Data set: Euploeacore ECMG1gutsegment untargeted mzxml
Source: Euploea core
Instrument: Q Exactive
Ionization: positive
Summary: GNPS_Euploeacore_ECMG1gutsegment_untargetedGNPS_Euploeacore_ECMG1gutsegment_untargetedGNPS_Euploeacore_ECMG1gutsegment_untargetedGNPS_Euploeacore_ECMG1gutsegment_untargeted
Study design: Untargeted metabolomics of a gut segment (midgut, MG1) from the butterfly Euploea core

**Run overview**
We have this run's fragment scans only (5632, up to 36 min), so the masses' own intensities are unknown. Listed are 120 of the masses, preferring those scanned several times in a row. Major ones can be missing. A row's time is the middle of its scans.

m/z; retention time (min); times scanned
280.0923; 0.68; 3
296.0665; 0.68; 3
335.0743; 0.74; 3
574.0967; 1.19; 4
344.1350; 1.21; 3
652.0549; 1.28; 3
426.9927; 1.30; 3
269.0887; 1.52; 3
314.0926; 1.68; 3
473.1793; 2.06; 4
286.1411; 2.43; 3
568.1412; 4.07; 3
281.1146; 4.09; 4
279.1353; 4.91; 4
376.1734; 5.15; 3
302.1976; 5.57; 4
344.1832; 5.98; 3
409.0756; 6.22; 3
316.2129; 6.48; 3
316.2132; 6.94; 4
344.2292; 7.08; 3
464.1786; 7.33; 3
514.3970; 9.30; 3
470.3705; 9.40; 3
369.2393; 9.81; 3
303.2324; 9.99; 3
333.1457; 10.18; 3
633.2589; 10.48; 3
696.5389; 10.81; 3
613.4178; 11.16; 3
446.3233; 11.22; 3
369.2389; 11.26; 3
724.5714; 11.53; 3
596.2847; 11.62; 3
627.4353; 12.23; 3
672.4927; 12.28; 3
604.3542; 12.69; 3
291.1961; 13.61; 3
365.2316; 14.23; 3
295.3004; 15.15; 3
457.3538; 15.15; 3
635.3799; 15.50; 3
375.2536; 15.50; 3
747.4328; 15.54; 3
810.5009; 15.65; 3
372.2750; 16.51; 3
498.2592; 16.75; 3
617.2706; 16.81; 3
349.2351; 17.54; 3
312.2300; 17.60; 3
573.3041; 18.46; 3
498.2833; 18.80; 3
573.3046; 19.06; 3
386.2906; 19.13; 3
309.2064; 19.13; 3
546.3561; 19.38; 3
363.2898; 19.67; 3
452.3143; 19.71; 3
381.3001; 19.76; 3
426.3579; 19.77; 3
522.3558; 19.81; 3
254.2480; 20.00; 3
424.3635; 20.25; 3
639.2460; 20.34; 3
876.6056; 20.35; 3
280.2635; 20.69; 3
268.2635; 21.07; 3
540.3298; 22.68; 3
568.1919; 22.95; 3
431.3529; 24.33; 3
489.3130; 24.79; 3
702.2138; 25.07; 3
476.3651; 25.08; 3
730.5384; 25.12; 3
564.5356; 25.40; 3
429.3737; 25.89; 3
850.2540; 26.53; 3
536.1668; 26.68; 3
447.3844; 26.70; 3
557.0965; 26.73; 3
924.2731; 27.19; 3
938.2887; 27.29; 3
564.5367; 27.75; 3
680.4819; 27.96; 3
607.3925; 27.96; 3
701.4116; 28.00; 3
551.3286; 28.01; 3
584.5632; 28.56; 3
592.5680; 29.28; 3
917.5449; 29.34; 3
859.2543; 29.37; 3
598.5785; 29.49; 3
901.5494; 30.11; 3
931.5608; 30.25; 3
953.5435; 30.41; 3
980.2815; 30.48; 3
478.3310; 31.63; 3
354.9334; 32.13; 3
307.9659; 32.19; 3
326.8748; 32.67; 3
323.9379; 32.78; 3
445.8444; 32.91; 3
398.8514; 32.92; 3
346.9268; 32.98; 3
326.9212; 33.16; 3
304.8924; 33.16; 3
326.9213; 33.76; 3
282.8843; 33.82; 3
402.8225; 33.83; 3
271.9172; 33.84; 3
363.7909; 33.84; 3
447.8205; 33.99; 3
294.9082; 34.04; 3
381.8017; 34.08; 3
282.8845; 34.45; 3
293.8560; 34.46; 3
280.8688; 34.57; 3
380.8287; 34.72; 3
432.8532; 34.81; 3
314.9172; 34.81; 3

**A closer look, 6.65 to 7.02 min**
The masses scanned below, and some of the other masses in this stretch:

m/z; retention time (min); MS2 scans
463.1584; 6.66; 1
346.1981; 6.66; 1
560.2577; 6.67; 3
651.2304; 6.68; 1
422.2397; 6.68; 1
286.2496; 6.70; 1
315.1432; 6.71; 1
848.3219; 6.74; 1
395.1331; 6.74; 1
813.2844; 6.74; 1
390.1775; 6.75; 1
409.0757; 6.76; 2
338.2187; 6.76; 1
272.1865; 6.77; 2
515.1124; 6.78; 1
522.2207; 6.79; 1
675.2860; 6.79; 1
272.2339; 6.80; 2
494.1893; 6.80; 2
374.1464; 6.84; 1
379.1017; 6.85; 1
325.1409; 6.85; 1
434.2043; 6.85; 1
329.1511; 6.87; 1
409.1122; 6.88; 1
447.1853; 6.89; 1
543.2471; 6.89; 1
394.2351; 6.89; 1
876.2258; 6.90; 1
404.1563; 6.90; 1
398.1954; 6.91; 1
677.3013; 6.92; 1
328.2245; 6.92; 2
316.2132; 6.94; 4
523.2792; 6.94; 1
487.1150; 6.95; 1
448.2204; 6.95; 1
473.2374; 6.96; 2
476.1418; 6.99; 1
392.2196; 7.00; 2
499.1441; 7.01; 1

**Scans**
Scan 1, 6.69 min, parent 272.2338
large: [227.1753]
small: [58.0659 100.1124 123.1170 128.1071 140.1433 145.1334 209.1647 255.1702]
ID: Best ion formula, uncertain: C14H30N3O2+. Estimated probability 0.74.
Peak assignments: m/z 227.1753 C12H23N2O2+ loss of C2H7N; m/z 209.1647 C12H21N2O+; m/z 128.1071 C7H14NO+; m/z 123.1170 C9H15+; m/z 100.1124 C6H14N+; m/z 58.0659 C3H8N+

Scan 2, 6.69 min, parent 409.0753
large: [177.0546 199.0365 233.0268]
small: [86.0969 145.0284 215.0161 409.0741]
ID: [M+Na]+ of C16H18O11: O-Feruloylgalactaric acid, COc1cc(C=CC(=O)OC(C(=O)O)C(O)C(O)C(O)C(=O)O)ccc1O, or an isomer much like it. Estimated probability 0.96. Class: Organooxygen compounds.
Possible structures for C16H18O11 [M+Na]+ (probability): O-Feruloylgalactaric acid, COc1cc(C=CC(=O)OC(C(=O)O)C(O)C(O)C(O)C(=O)O)ccc1O: 42%; none of these: 58%
Peak assignments: m/z 409.0741 C16H18NaO11+ (precursor); m/z 233.0268 C6H10NaO8+; m/z 215.0161 C6H8NaO7+; m/z 199.0365 C10H8NaO3+; m/z 177.0546 C10H9O3+

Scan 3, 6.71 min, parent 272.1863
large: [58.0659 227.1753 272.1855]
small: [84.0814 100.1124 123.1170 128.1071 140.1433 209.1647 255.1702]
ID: Best ion formula, uncertain: C14H26NO4+. The call may need more than this one scan.

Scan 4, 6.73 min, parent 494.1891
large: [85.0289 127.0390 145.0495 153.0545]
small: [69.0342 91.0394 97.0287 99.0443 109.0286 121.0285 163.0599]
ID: Likely formula C20H28O13 ([M+NH4]+, ion C20H32NO13+). Estimated probability 1.00.
Possible structures for C20H28O13 [M+NH4]+ (probability): COC(=O)c1ccc(OC2OC(CO)C(O)C(O)C2OC2OC(CO)C(O)C(O)C2O)cc1: 9%; COC(=O)c1ccc(OC2OC(CO)C(OC3OC(CO)C(O)C(O)C3O)C(O)C2O)cc1: 7%; COC(=O)c1ccccc1OC1OC(COC2OC(CO)C(O)C(O)C2O)C(O)C(O)C1O (in silico): 7%; COC(=O)c1ccccc1OC1OC(CO)C(O)C(O)C1OC1OC(CO)C(O)C(O)C1O: 4%; COC(=O)c1ccccc1OC1OC(CO)C(OC2OC(CO)C(O)C(O)C2O)C(O)C1O: 3%; none of these: 70%
Peak assignments: m/z 163.0599 C6H11O5+; m/z 153.0545 C8H9O3+; m/z 145.0495 C6H9O4+; m/z 127.0390 C6H7O3+; m/z 97.0287 C5H5O2+; m/z 91.0394 C3H7O3+; m/z 85.0289 C4H5O2+

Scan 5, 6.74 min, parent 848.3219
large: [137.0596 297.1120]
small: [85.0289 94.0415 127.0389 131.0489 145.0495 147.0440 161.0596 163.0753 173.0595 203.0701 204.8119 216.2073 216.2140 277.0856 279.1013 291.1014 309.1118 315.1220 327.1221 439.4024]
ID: Likely formula C37H50O21 ([M+NH4]+, ion C37H54NO21+). Estimated probability 0.95.
Peak assignments: m/z 327.1221 C19H19O5+; m/z 315.1220 C18H19O5+; m/z 309.1118 C19H17O4+; m/z 297.1120 C18H17O4+; m/z 279.1013 C18H15O3+; m/z 277.0856 C18H13O3+; m/z 173.0595 C11H9O2+; m/z 163.0753 C10H11O2+; m/z 161.0596 C10H9O2+; m/z 147.0440 C9H7O2+; m/z 145.0495 C6H9O4+; m/z 137.0596 C8H9O2+; m/z 127.0389 C6H7O3+; m/z 85.0289 C4H5O2+

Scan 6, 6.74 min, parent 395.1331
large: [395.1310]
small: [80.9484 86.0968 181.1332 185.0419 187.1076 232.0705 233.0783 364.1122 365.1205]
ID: [M+Na]+, C17H24O9, C(O)C1OC(Oc2c(OC)cc(C=CCO)cc2OC)C(O)C(O)C1O, Syringin [level 2] Stereochemistry is not determined.
Peak assignments: m/z 395.1310 C17H24NaO9+ (precursor); m/z 365.1205 C16H22NaO8+ loss of CH2O; m/z 364.1122 C16H21NaO8+•; m/z 233.0783 C11H14NaO4+; m/z 232.0705 C11H13NaO4+•; m/z 185.0419 C6H10NaO5+

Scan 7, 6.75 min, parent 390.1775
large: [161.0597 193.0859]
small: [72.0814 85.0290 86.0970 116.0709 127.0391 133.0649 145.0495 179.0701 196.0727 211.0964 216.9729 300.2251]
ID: Appears at about the same time as scan 6, and together they fit one molecule, C17H24O9, as [M+Na]+ there and [M+NH4]+ here. [M+NH4]+ of C17H24O9. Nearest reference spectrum Syringin, COc1cc(C=CCO)cc(OC)c1OC1OC(CO)C(O)C(O)C1O; the fit is partial, so an isomer is as likely.
Peak assignments: m/z 211.0964 C11H15O4+; m/z 193.0859 C11H13O3+; m/z 179.0701 C10H11O3+; m/z 161.0597 C10H9O2+; m/z 145.0495 C6H9O4+; m/z 133.0649 C9H9O+; m/z 127.0391 C6H7O3+; m/z 85.0290 C4H5O2+

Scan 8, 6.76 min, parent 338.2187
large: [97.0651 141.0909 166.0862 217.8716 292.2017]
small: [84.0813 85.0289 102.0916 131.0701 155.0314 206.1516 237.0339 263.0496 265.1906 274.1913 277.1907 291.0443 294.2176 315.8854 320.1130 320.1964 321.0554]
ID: By mass alone: 102.0916 C5H12NO+, 97.0651 C6H9O+, 85.0289 C4H5O2+, 84.0813 C5H10N+. No formula scored well. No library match.

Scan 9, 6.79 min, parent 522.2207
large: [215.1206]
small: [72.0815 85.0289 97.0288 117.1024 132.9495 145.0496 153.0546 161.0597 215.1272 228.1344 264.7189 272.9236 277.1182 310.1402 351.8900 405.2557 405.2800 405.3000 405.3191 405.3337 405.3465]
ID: By mass alone: 117.1024 C5H13N2O+, 97.0288 C5H5O2+, 85.0289 C4H5O2+, 72.0815 C4H10N+. No formula scored well. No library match.

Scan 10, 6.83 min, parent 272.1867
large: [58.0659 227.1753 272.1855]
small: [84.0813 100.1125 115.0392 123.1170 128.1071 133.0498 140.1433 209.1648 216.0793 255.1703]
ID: Mass differences fit C5H8O4 to 140.1433. By mass alone: 140.1433 C9H18N+, 123.1170 C9H15+, 100.1125 C6H14N+, 58.0659 C3H8N+. No formula scored well. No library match.

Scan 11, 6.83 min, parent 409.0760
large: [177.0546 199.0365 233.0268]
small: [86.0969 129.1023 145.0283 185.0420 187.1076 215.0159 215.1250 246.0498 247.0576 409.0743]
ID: [M+Na]+ of C16H18O11: O-Feruloylgalactaric acid, COc1cc(C=CC(=O)OC(C(=O)O)C(O)C(O)C(O)C(=O)O)ccc1O, or an isomer much like it. Estimated probability 0.93.
Possible structures for C16H18O11 [M+Na]+ (probability): O-Feruloylgalactaric acid, COc1cc(C=CC(=O)OC(C(=O)O)C(O)C(O)C(O)C(=O)O)ccc1O: 40%; none of these: 60%
Peak assignments: m/z 409.0743 C16H18NaO11+ (precursor); m/z 247.0576 C11H12NaO5+; m/z 233.0268 C6H10NaO8+; m/z 215.0159 C6H8NaO7+; m/z 199.0365 C10H8NaO3+; m/z 185.0420 C6H10NaO5+; m/z 177.0546 C10H9O3+

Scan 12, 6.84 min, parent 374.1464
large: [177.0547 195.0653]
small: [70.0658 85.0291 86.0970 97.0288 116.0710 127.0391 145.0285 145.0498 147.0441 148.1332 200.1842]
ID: Composition C16H24NO9+; not identified further. Estimated probability 1.00.
Peak assignments: m/z 195.0653 C10H11O4+; m/z 177.0547 C10H9O3+; m/z 147.0441 C9H7O2+; m/z 145.0498 C6H9O4+; m/z 127.0391 C6H7O3+; m/z 85.0291 C4H5O2+

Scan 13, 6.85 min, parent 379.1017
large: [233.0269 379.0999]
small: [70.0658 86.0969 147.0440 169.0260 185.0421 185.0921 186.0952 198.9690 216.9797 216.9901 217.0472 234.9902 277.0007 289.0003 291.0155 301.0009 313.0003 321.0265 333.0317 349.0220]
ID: Likely formula C16H20O9 ([M+Na]+, ion C16H20NaO9+). Another ion of the same compound would help confirm this. Estimated probability 0.83.
Peak assignments: m/z 379.0999 C16H20NaO9+ (precursor); m/z 233.0269 C6H10NaO8+; m/z 217.0472 C10H10NaO4+; m/z 185.0421 C6H10NaO5+; m/z 169.0260 C9H6NaO2+; m/z 147.0440 C9H7O2+

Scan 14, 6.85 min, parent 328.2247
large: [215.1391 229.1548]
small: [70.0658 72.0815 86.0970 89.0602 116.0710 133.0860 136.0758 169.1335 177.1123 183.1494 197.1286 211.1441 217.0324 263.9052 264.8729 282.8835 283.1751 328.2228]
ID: Likely formula C16H29N3O4 ([M+H]+, ion C16H30N3O4+). Estimated probability 0.94.
Possible structures for C16H29N3O4 [M+H]+ (probability): Ile-Pro-Val, CCC(C)C(N)C(=O)N1CCCC1C(=O)NC(C(=O)O)C(C)C: 28%; Leu-Pro-Val, CC(C)CC(N)C(=O)N1CCCC1C(=O)NC(C(=O)O)C(C)C: 14%; Diprotin B, CC(C)CC(NC(=O)C1CCCN1C(=O)C(N)C(C)C)C(=O)O: 8%; CCC(C)C(NC(=O)C1CCCN1C(=O)C(N)C(C)C)C(=O)O: 6%; none of these: 44%
Peak assignments: m/z 328.2228 C16H30N3O4+ (precursor); m/z 229.1548 C11H21N2O3+ loss of C5H9NO; m/z 215.1391 C10H19N2O3+; m/z 211.1441 C11H19N2O2+; m/z 197.1286 C10H17N2O2+; m/z 183.1494 C10H19N2O+; m/z 169.1335 C9H17N2O+; m/z 136.0758 C8H10NO+; m/z 86.0970 C5H12N+; m/z 72.0815 C4H10N+; m/z 70.0658 C4H8N+

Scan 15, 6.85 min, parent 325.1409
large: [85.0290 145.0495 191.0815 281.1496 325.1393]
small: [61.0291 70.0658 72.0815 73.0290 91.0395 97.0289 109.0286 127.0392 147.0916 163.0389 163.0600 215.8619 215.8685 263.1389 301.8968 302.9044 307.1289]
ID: By mass alone: 147.0916 C9H11N2+, 127.0392 C6H7O3+, 109.0286 C6H5O2+, 97.0289 C5H5O2+, 91.0395 C3H7O3+, 85.0290 C4H5O2+. Tentative formulas, best first: C15H21N2O6+, score 0.27. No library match.

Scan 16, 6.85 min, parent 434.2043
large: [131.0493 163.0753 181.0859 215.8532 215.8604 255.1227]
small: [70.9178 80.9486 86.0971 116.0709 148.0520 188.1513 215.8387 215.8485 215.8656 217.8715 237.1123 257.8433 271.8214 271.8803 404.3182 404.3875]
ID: By mass alone: 116.0709 C5H10NO2+, 86.0971 C5H12N+. No formula scored well. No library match.

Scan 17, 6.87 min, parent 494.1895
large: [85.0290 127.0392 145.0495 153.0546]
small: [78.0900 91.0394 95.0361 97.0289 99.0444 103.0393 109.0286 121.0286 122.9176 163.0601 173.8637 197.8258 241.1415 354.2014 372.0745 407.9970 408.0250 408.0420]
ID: Likely formula C20H28O13 ([M+NH4]+, ion C20H32NO13+). Estimated probability 0.99.
Possible structures for C20H28O13 [M+NH4]+ (probability): COC(=O)c1ccc(OC2OC(CO)C(O)C(O)C2OC2OC(CO)C(O)C(O)C2O)cc1: 9%; COC(=O)c1ccc(OC2OC(CO)C(OC3OC(CO)C(O)C(O)C3O)C(O)C2O)cc1: 7%; COC(=O)c1ccccc1OC1OC(COC2OC(CO)C(O)C(O)C2O)C(O)C(O)C1O (in silico): 7%; COC(=O)c1ccccc1OC1OC(CO)C(O)C(O)C1OC1OC(CO)C(O)C(O)C1O: 4%; COC(=O)c1ccccc1OC1OC(CO)C(OC2OC(CO)C(O)C(O)C2O)C(O)C1O: 3%; none of these: 70%
Peak assignments: m/z 163.0601 C6H11O5+; m/z 153.0546 C8H9O3+; m/z 145.0495 C6H9O4+; m/z 127.0392 C6H7O3+; m/z 109.0286 C6H5O2+; m/z 97.0289 C5H5O2+; m/z 91.0394 C3H7O3+; m/z 85.0290 C4H5O2+

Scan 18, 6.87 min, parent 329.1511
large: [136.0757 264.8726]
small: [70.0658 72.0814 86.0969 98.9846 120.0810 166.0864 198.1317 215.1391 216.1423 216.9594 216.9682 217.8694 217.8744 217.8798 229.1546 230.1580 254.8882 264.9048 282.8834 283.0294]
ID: No formula scored well. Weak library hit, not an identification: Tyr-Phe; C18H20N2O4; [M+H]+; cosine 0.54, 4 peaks.

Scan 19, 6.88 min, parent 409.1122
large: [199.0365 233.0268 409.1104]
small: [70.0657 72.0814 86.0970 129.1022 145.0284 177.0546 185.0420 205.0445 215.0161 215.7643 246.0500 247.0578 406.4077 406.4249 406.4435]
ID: Likely formula C17H22O10 ([M+Na]+, ion C17H22NaO10+). Another ion of the same compound would help confirm this. Estimated probability 0.73.
Peak assignments: m/z 409.1104 C17H22NaO10+ (precursor); m/z 247.0578 C11H12NaO5+; m/z 233.0268 C6H10NaO8+; m/z 199.0365 C10H8NaO3+; m/z 185.0420 C6H10NaO5+; m/z 177.0546 C10H9O3+

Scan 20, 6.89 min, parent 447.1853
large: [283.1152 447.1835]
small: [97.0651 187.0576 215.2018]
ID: Tentative formulas, best first: C25H27N4O2S+, score 0.32. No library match.

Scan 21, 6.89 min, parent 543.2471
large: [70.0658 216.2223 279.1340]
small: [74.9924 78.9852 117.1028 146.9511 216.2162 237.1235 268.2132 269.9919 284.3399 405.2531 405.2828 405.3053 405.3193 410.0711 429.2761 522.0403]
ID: By mass alone: 117.1028 C5H13N2O+, 70.0658 C4H8N+. Often a marker: 70.0658 (proline immonium); isomers are possible. No formula scored well. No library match.

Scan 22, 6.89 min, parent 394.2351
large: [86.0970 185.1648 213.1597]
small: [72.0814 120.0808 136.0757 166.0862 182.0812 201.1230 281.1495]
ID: Tentatively Leu-Val-Tyr, CC(C)CC(N)C(=O)NC(C(=O)NC(Cc1ccc(O)cc1)C(=O)O)C(C)C or a related isomer (C20H31N3O5, [M+H]+). Estimated probability 0.52. Class: Polypeptides.
Possible structures for C20H31N3O5 [M+H]+ (probability): Leu-Val-Tyr, CC(C)CC(N)C(=O)NC(C(=O)NC(Cc1ccc(O)cc1)C(=O)O)C(C)C: 41%; Ile-Val-Tyr, CCC(C)C(N)C(=O)NC(C(=O)NC(Cc1ccc(O)cc1)C(=O)O)C(C)C: 12%; none of these: 47%
Peak assignments: m/z 281.1495 C14H21N2O4+; m/z 213.1597 C11H21N2O2+; m/z 201.1230 C9H17N2O3+; m/z 185.1648 C10H21N2O+; m/z 182.0812 C9H12NO3+; m/z 136.0757 C8H10NO+; m/z 86.0970 C5H12N+; m/z 72.0814 C4H10N+

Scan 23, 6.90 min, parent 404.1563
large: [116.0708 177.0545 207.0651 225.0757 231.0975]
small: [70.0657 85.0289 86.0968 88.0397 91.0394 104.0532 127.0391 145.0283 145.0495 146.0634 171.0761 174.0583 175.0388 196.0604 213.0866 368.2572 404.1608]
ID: Appears at about the same time as scan 19, and the two masses fit one molecule, C17H22O10, as [M+Na]+ there and [M+NH4]+ here. That would make the ion C17H26NO10+.
Peak assignments: m/z 225.0757 C11H13O5+; m/z 207.0651 C11H11O4+; m/z 196.0604 C9H10NO4+; m/z 177.0545 C10H9O3+; m/z 145.0283 C9H5O2+; m/z 85.0289 C4H5O2+

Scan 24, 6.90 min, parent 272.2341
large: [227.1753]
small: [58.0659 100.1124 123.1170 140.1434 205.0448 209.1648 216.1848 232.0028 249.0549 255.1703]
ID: Best ion formula, uncertain: C14H30N3O2+. Estimated probability 0.74.
Peak assignments: m/z 227.1753 C12H23N2O2+ loss of C2H7N; m/z 209.1648 C12H21N2O+; m/z 123.1170 C9H15+; m/z 100.1124 C6H14N+; m/z 58.0659 C3H8N+

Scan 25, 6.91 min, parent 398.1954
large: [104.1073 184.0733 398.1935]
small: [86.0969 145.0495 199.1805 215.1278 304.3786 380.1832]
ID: Likely formula C16H32NO8P ([M+H]+, ion C16H33NO8P+). Estimated probability 0.81.
Possible structures for C16H32NO8P [M+H]+ (probability): CCCC(=O)OCC(COP(=O)([O-])OCC[N+](C)(C)C)OC(=O)CCC: 16%; CCCCCC(=O)OCC(COP(=O)([O-])OCC[N+](C)(C)C)OC(C)=O: 7%; none of these: 77%
Peak assignments: m/z 398.1935 C16H33NO8P+ (precursor); m/z 380.1832 C16H31NO7P+ loss of H2O; m/z 215.1278 C11H19O4+; m/z 184.0733 C5H15NO4P+; m/z 104.1073 C5H14NO+; m/z 86.0969 C5H12N+

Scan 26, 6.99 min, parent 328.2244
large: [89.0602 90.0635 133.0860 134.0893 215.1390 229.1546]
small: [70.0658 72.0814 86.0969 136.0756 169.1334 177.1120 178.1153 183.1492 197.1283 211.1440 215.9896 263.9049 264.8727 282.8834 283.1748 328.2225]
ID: Likely formula C16H29N3O4 ([M+H]+, ion C16H30N3O4+). Estimated probability 0.97.
Possible structures for C16H29N3O4 [M+H]+ (probability): Diprotin B, CC(C)CC(NC(=O)C1CCCN1C(=O)C(N)C(C)C)C(=O)O: 8%; CCC(C)C(NC(=O)C1CCCN1C(=O)C(N)C(C)C)C(=O)O: 4%; Leu-Pro-Val, CC(C)CC(N)C(=O)N1CCCC1C(=O)NC(C(=O)O)C(C)C: 3%; none of these: 85%
Peak assignments: m/z 328.2225 C16H30N3O4+ (precursor); m/z 229.1546 C11H21N2O3+ loss of C5H9NO; m/z 215.1390 C10H19N2O3+; m/z 211.1440 C11H19N2O2+; m/z 197.1283 C10H17N2O2+; m/z 183.1492 C10H19N2O+; m/z 169.1334 C9H17N2O+; m/z 136.0756 C8H10NO+; m/z 86.0969 C5H12N+; m/z 72.0814 C4H10N+; m/z 70.0658 C4H8N+

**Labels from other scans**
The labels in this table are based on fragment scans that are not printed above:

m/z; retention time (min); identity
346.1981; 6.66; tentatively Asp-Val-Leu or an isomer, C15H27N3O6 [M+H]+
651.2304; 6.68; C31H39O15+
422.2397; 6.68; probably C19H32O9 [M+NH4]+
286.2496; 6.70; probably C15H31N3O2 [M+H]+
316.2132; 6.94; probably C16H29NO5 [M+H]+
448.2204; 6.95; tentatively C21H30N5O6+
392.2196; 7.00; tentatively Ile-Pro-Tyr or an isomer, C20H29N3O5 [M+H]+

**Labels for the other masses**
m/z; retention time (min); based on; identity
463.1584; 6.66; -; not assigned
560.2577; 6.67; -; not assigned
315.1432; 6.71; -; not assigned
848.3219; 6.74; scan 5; probably C37H50O21 [M+NH4]+
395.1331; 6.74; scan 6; putatively Syringin or an isomer, C17H24O9 [M+Na]+
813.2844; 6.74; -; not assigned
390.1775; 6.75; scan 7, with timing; probably [M+NH4]+ of the molecule that gives 395.1331 (putatively Syringin or an isomer)
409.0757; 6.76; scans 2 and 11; O-Feruloylgalactaric acid or an isomer, C16H18O11 [M+Na]+
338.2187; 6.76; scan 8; not assigned
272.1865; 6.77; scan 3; tentatively C14H26NO4+
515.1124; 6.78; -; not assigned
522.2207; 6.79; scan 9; not assigned
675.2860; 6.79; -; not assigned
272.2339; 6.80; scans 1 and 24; tentatively C14H30N3O2+
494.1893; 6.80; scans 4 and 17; probably C20H28O13 [M+NH4]+
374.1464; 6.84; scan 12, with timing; probably [M+NH4]+ of the molecule that gives 379.1017 (C16H20O9)
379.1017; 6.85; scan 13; probably C16H20O9 [M+Na]+
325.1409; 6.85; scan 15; not assigned
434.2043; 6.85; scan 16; not assigned
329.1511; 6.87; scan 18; not assigned
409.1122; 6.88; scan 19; probably C17H22O10 [M+Na]+
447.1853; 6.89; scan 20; not assigned
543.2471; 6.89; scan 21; not assigned
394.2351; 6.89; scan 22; tentatively Leu-Val-Tyr or an isomer, C20H31N3O5 [M+H]+
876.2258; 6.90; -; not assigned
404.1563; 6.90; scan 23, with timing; probably [M+NH4]+ of the molecule that gives 409.1122 (C17H22O10)
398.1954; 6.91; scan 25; probably C16H32NO8P [M+H]+
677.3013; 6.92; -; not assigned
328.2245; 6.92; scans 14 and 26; probably C16H29N3O4 [M+H]+
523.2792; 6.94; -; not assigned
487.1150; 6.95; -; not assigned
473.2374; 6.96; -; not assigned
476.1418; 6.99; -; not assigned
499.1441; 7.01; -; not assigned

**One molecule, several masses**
- At 6.74 min, 2 masses probably come from one molecule, putatively Syringin or an isomer (C17H24O9): 395.1331 [M+Na]+ and 390.1775 [M+NH4]+.
- At 6.85 min, 2 masses probably come from one molecule, C16H20O9: 379.1017 [M+Na]+ and 374.1464 [M+NH4]+.
- At 6.88 min, 2 masses probably come from one molecule, C17H22O10: 409.1122 [M+Na]+ and 404.1563 [M+NH4]+.